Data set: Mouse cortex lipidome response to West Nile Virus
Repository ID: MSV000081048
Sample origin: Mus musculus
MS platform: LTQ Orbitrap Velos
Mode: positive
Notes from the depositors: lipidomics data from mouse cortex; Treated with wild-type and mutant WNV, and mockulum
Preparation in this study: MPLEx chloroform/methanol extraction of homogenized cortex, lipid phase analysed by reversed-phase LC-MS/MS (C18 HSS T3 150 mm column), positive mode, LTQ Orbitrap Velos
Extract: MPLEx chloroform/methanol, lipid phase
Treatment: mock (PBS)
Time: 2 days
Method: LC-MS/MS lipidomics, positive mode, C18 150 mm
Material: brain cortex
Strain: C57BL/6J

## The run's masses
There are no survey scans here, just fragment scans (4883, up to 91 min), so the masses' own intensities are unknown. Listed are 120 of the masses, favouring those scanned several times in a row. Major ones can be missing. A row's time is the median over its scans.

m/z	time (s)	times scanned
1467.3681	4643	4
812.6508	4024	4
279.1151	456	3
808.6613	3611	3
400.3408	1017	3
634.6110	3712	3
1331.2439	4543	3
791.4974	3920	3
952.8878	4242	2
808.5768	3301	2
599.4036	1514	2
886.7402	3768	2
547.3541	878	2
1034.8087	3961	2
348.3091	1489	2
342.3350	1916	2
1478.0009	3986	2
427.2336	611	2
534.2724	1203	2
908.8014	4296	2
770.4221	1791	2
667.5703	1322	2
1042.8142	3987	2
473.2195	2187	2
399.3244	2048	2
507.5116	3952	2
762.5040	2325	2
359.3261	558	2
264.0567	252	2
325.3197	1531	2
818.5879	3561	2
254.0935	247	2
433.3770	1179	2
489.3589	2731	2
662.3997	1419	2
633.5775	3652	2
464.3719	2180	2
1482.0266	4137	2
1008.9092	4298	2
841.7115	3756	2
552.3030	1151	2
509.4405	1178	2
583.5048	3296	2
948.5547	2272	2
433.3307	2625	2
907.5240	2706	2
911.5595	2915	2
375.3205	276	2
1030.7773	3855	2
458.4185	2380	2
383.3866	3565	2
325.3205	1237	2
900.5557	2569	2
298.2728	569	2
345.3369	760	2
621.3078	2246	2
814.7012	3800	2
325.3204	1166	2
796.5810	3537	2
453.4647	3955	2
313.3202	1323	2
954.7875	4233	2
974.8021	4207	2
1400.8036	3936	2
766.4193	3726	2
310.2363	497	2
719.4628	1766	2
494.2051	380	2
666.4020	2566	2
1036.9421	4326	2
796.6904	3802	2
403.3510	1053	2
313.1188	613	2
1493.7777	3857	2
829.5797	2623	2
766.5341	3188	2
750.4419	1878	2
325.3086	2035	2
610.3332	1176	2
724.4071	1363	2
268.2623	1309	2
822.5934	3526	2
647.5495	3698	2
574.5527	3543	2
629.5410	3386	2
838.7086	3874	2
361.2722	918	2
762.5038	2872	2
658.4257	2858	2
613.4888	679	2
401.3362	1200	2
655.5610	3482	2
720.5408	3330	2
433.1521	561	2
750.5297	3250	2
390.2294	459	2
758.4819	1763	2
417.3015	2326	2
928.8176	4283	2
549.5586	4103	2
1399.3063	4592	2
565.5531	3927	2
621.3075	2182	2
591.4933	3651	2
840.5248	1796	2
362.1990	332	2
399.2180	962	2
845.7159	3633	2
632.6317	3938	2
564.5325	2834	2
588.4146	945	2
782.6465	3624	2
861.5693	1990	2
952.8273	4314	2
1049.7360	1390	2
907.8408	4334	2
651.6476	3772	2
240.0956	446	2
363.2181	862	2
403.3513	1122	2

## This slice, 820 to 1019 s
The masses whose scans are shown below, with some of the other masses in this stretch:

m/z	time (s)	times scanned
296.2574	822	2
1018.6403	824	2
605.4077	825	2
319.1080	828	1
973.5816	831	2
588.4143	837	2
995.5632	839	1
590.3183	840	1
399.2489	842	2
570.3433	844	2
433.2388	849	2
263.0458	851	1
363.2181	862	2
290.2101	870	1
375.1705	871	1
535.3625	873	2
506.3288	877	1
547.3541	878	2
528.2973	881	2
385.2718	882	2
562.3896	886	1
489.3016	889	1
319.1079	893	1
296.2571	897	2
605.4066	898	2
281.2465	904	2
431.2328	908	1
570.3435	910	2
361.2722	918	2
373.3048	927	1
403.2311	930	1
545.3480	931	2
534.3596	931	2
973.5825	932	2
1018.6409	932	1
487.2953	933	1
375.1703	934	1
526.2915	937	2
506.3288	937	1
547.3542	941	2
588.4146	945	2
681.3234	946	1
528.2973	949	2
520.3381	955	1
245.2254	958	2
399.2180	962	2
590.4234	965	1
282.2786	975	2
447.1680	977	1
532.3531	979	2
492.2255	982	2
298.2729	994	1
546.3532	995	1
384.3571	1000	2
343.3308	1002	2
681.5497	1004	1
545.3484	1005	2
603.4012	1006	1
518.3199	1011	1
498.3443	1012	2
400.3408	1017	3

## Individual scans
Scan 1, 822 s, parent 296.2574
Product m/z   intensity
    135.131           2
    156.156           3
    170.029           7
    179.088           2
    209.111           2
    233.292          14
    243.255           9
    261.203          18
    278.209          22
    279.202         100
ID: Best ion formula, uncertain: C18H34NO2+. This scan alone may not settle the call. Much of the strong signal is not assigned to this ion.

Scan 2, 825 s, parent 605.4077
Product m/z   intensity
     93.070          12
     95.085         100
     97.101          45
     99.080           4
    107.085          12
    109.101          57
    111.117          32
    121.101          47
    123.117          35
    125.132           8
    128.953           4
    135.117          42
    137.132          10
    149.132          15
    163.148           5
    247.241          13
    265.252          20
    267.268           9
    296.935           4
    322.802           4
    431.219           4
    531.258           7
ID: Fragments with one fitting formula: 163.148 C12H19+, 149.132 C11H17+, 137.132 C10H17+, 135.117 C10H15+, 125.132 C9H17+, 123.117 C9H15+, 121.101 C9H13+, 111.117 C8H15+, 109.101 C8H13+, 107.085 C8H11+, 97.101 C7H13+, 95.085 C7H11+, 93.070 C7H9+.

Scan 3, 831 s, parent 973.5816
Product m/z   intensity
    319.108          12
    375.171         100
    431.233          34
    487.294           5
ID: Best ion formula, uncertain: C58H87O8P2+.
Peak formulas, by exact mass:
- 319.108 C17H20O4P+
- 375.171 C21H28O4P+

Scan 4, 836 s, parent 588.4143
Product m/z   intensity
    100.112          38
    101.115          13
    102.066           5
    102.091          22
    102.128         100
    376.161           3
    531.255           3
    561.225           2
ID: Fragments with one fitting formula: 102.128 C6H16N+, 102.091 C5H12NO+, 100.112 C6H14N+.

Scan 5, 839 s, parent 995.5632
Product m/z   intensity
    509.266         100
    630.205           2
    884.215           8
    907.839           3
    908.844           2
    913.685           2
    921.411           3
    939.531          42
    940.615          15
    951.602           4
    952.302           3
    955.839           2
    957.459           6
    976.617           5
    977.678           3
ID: Best ion formula, uncertain: C58H86NaO8P2+. Another ion of the same compound would help confirm this.

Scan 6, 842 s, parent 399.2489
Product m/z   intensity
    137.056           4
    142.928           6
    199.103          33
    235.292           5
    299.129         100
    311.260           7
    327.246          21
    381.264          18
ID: Ion formula C18H40O7P+; adduct and structure open. This scan alone may not settle the call. Much of the strong signal is not assigned to this ion.

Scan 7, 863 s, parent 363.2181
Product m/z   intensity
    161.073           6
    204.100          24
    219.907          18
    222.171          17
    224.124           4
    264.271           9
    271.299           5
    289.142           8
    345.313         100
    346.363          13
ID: Best ion formula, uncertain: C21H32ClN2O+. Much of the strong signal is not assigned to this ion.

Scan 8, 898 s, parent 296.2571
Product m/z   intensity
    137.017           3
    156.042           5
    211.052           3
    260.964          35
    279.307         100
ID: Ion formula C18H34NO2+; adduct and structure open. Much of the strong signal is not assigned to this ion.

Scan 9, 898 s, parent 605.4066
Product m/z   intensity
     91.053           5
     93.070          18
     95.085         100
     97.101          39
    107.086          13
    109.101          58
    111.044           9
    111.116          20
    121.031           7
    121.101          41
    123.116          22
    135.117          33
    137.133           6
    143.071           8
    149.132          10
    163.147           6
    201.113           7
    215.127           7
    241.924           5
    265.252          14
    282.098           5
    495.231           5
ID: Candidate ion formulas, none certain: C32H61O8S+ 0.63. Top candidate: [M+H]+ of C32H60O8S. Under C32H61O8S+: assigned product ions: 265.252 C18H33O+, 215.127 C11H19O4+, 163.147 C12H19+, 149.132 C11H17+, 143.071 C7H11O3+, 137.133 C10H17+, 135.117 C10H15+, 123.116 C9H15+, 121.101 C9H13+, 121.031 C4H9O2S+, 111.116 C8H15+, 111.044 C6H7O2+, 109.101 C8H13+, 107.086 C8H11+, 97.101 C7H13+, 95.085 C7H11+, 93.070 C7H9+, 91.053 C7H7+.

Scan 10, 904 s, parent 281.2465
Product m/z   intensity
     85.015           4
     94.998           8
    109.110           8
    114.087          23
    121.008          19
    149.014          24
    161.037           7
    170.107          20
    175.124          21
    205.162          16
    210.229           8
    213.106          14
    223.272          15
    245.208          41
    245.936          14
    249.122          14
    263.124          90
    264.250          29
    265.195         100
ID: Ion formula C18H33O2+; adduct and structure open. This scan alone may not settle the call. Much of the strong signal is not assigned to this ion.

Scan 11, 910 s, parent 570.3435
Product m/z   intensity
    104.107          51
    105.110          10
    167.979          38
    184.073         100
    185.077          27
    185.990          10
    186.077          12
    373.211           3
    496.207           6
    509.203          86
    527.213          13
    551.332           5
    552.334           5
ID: Best ion formula, uncertain: C30H51NO7P+. The selected precursor is its M+2 isotope peak.

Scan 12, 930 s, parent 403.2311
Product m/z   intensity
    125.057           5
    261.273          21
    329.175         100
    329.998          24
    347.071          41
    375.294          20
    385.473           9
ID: Best ion formula, uncertain: C20H35O8+.

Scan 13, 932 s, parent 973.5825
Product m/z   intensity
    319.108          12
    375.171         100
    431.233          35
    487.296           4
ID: Best ion formula, uncertain: C58H87O8P2+.
Peak formulas, by exact mass:
- 319.108 C17H20O4P+
- 375.171 C21H28O4P+

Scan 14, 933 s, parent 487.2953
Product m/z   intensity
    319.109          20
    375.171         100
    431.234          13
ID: Tentatively CC(C)(C)c1cc2c(c(C(C)(C)C)c1)OP(=O)(O)Oc1c(cc(C(C)(C)C)cc1C(C)(C)C)C2 (C29H43O4P, [M+H]+). Likely class: Organic phosphoric acids and derivatives.
Candidates for C29H43O4P [M+H]+, with the chance of each:
- 54% CC(C)(C)c1cc2c(c(C(C)(C)C)c1)OP(=O)(O)Oc1c(cc(C(C)(C)C)cc1C(C)(C)C)C2
- 4% CC(C)(C)c1ccc2c(C(C)(C)C)c1Cc1c(C(C)(C)C)ccc(c1C(C)(C)C)OP(=O)(O)O2
- 4% COP1(=O)Oc2c(cc(C(C)(C)C)cc2C(C)(C)C)-c2cc(C(C)(C)C)cc(C(C)(C)C)c2O1
- 4% CC(C)(C)c1cc2c(c(C(C)(C)C)c1)Cc1c(cc(C(C)(C)C)cc1C(C)(C)C)OP(=O)(O)O2
- 34% something else
Peak formulas, by exact mass:
- 319.109 C17H20O4P+ (loss of C12H24)
- 375.171 C21H28O4P+ (loss of C8H16)
- 431.234 C25H36O4P+ (loss of C4H8)

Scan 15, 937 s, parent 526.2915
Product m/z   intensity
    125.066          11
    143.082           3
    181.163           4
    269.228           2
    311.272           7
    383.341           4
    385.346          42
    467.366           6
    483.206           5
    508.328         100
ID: Ion formula C27H45NO7P+; adduct and structure open. This scan alone may not settle the call.

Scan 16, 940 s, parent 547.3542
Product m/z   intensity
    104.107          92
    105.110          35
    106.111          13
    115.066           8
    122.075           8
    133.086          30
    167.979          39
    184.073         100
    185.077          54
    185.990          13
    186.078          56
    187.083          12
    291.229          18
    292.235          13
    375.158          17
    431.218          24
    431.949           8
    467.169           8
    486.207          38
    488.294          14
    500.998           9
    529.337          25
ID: Fragments with one fitting formula: 133.086 C6H13O3+, 104.107 C5H14NO+.

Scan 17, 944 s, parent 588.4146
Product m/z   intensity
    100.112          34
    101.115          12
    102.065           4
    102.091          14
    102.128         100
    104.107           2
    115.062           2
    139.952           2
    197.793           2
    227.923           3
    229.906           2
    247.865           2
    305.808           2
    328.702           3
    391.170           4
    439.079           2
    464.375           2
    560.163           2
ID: Fragments with one fitting formula: 102.128 C6H16N+, 102.091 C5H12NO+, 100.112 C6H14N+.

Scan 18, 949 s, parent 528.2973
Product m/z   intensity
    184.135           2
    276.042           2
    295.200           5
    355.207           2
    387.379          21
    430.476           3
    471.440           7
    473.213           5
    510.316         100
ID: Best ion formula, uncertain: C27H45NO7P+. The selected precursor is its M+2 isotope peak.

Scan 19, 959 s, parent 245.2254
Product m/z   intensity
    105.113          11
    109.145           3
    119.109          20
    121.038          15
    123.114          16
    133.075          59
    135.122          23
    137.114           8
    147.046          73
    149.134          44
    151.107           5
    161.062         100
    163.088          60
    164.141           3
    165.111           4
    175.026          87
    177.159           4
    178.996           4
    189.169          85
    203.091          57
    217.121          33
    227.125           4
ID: Ion formula C18H29+; adduct and structure open. This scan alone may not settle the call. Much of the strong signal is not assigned to this ion.

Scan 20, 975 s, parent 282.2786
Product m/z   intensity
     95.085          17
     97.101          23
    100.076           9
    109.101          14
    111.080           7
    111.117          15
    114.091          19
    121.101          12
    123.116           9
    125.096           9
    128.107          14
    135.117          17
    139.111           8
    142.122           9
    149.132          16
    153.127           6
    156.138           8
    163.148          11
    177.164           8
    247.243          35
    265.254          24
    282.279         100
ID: Tentatively the lipid FA 18:1 amide (C18H35NO, [M+H]+).
Peak formulas, by exact mass:
- 95.085 C7H11+ (loss of C11H25NO)
- 97.101 C7H13+ (loss of C11H23NO)
- 100.076 C5H10NO+ (loss of C13H26)
- 109.101 C8H13+ (loss of C10H23NO)
- 111.080 C7H11O+ (loss of C11H25N)
- 111.117 C8H15+ (loss of C10H21NO)
- 114.091 C6H12NO+ (loss of C12H24)
- 121.101 C9H13+
- 123.116 C9H15+ (loss of C9H21NO)
- 125.096 C8H13O+ (loss of C10H23N)
- 128.107 C7H14NO+ (loss of C11H22)
- 135.117 C10H15+
- 139.111 C9H15O+ (loss of C9H21N)
- 142.122 C8H16NO+ (loss of C10H20)
- 149.132 C11H17+
- 153.127 C10H17O+ (loss of C8H19N)
- 156.138 C9H18NO+ (loss of C9H18)
- 247.243 C18H31+ (loss of H2O + NH3)
- 282.279 C18H36NO+ (precursor)

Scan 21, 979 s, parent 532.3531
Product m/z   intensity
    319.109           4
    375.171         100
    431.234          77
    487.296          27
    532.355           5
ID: Losses from the precursor: C2H7N to 487.296. Candidate ion formulas, none certain: C31H51NO4P+ 0.32.

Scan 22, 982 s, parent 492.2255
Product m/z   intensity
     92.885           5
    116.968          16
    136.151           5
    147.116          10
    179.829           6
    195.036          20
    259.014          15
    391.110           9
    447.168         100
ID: Losses from the precursor: C2H7N to 447.168. Fragments with one fitting formula: 147.116 C11H15+.

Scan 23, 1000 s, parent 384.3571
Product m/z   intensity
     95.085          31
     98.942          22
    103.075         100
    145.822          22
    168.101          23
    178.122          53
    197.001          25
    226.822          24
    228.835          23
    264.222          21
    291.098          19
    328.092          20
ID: Best ion formula, uncertain: C22H46N3O2+. This scan alone may not settle the call.
Peak formulas, by exact mass:
- 95.085 C7H11+
- 103.075 C5H11O2+
- 168.101 C9H14NO2+
- 178.122 C11H16NO+

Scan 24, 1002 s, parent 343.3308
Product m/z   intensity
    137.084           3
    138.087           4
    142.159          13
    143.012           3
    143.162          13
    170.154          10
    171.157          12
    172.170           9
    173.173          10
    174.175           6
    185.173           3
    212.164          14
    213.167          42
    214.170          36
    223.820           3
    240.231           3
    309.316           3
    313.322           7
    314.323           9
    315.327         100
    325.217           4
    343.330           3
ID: Best ion formula, uncertain: C20H43N2O2+. This scan alone may not settle the call.

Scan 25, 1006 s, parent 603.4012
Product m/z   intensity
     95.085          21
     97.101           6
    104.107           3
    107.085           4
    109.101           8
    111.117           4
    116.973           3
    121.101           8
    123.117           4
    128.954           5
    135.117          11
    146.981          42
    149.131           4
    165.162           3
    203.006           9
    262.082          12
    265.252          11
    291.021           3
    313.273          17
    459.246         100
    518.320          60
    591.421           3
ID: Fragments with one fitting formula: 135.117 C10H15+, 121.101 C9H13+, 109.101 C8H13+, 97.101 C7H13+, 95.085 C7H11+.

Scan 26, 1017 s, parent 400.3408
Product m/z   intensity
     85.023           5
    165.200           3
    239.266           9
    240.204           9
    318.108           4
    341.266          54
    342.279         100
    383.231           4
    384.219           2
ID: Ion formula C23H46NO4+; adduct and structure open.

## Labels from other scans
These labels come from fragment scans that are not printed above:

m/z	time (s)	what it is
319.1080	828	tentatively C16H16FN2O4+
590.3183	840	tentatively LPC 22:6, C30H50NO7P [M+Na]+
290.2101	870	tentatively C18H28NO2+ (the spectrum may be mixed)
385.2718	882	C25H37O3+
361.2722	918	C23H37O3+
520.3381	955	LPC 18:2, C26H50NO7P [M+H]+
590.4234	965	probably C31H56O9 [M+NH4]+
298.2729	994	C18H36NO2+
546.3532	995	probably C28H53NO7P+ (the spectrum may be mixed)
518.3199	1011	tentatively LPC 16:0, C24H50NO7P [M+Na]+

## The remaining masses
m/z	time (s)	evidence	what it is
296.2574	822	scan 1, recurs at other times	tentatively C18H34NO2+ (the spectrum may be mixed) (perhaps background, or a peak's tail)
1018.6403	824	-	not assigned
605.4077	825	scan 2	not assigned
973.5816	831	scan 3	tentatively C58H87O8P2+
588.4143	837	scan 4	not assigned
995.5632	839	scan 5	tentatively C58H86NaO8P2+
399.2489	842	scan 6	probably C18H40O7P+ (the spectrum may be mixed)
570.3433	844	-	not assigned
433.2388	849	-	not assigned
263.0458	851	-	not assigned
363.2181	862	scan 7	tentatively C21H32ClN2O+ (the spectrum may be mixed)
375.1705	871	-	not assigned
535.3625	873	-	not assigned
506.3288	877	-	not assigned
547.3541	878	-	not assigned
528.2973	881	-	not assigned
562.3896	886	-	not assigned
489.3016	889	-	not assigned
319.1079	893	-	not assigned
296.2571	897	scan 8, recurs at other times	probably C18H34NO2+ (the spectrum may be mixed) (perhaps background, or a peak's tail)
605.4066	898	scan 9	not assigned
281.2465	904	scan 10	probably C18H33O2+ (the spectrum may be mixed)
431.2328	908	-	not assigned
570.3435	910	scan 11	perhaps an isotope peak of C30H51NO7P+
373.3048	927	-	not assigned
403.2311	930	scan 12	tentatively C20H35O8+
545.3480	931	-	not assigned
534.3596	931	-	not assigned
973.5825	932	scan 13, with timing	probably [2M+H]+ of the molecule that gives 487.2953 (C29H43O4P), usually a lab contaminant
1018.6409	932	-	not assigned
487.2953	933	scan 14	tentatively CC(C)(C)c1cc2c(c(C(C)(C)C)c1)OP(=O)(O)Oc1c(cc(C(C)(C)C)cc1C(C)(C)C)C2, C29H43O4P [M+H]+, usually a lab contaminant
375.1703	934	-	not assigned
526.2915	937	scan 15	probably C27H45NO7P+
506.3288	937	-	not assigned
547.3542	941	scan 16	not assigned
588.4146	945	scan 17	not assigned
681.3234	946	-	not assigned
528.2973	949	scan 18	perhaps an isotope peak of C27H45NO7P+
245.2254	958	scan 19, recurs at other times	probably C18H29+ (the spectrum may be mixed) (perhaps background, or a peak's tail)
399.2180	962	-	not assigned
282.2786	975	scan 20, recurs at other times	tentatively FA 18:1 amide, C18H35NO [M+H]+, usually a lab contaminant (perhaps background, or a peak's tail)
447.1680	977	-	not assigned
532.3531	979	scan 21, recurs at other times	not assigned (perhaps background, or a peak's tail)
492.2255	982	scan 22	not assigned
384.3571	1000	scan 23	tentatively C22H46N3O2+
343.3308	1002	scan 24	tentatively C20H43N2O2+
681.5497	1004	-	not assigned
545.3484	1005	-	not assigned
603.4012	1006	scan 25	not assigned
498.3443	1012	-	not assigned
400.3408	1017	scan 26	probably C23H46NO4+

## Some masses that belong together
- At 933 s, 2 masses probably come from one molecule, tentatively CC(C)(C)c1cc2c(c(C(C)(C)C)c1)OP(=O)(O)Oc1c(cc(C(C)(C)C)cc1C(C)(C)C)C2 (C29H43O4P), usually a lab contaminant: 487.2953 [M+H]+ and 973.5825 [2M+H]+.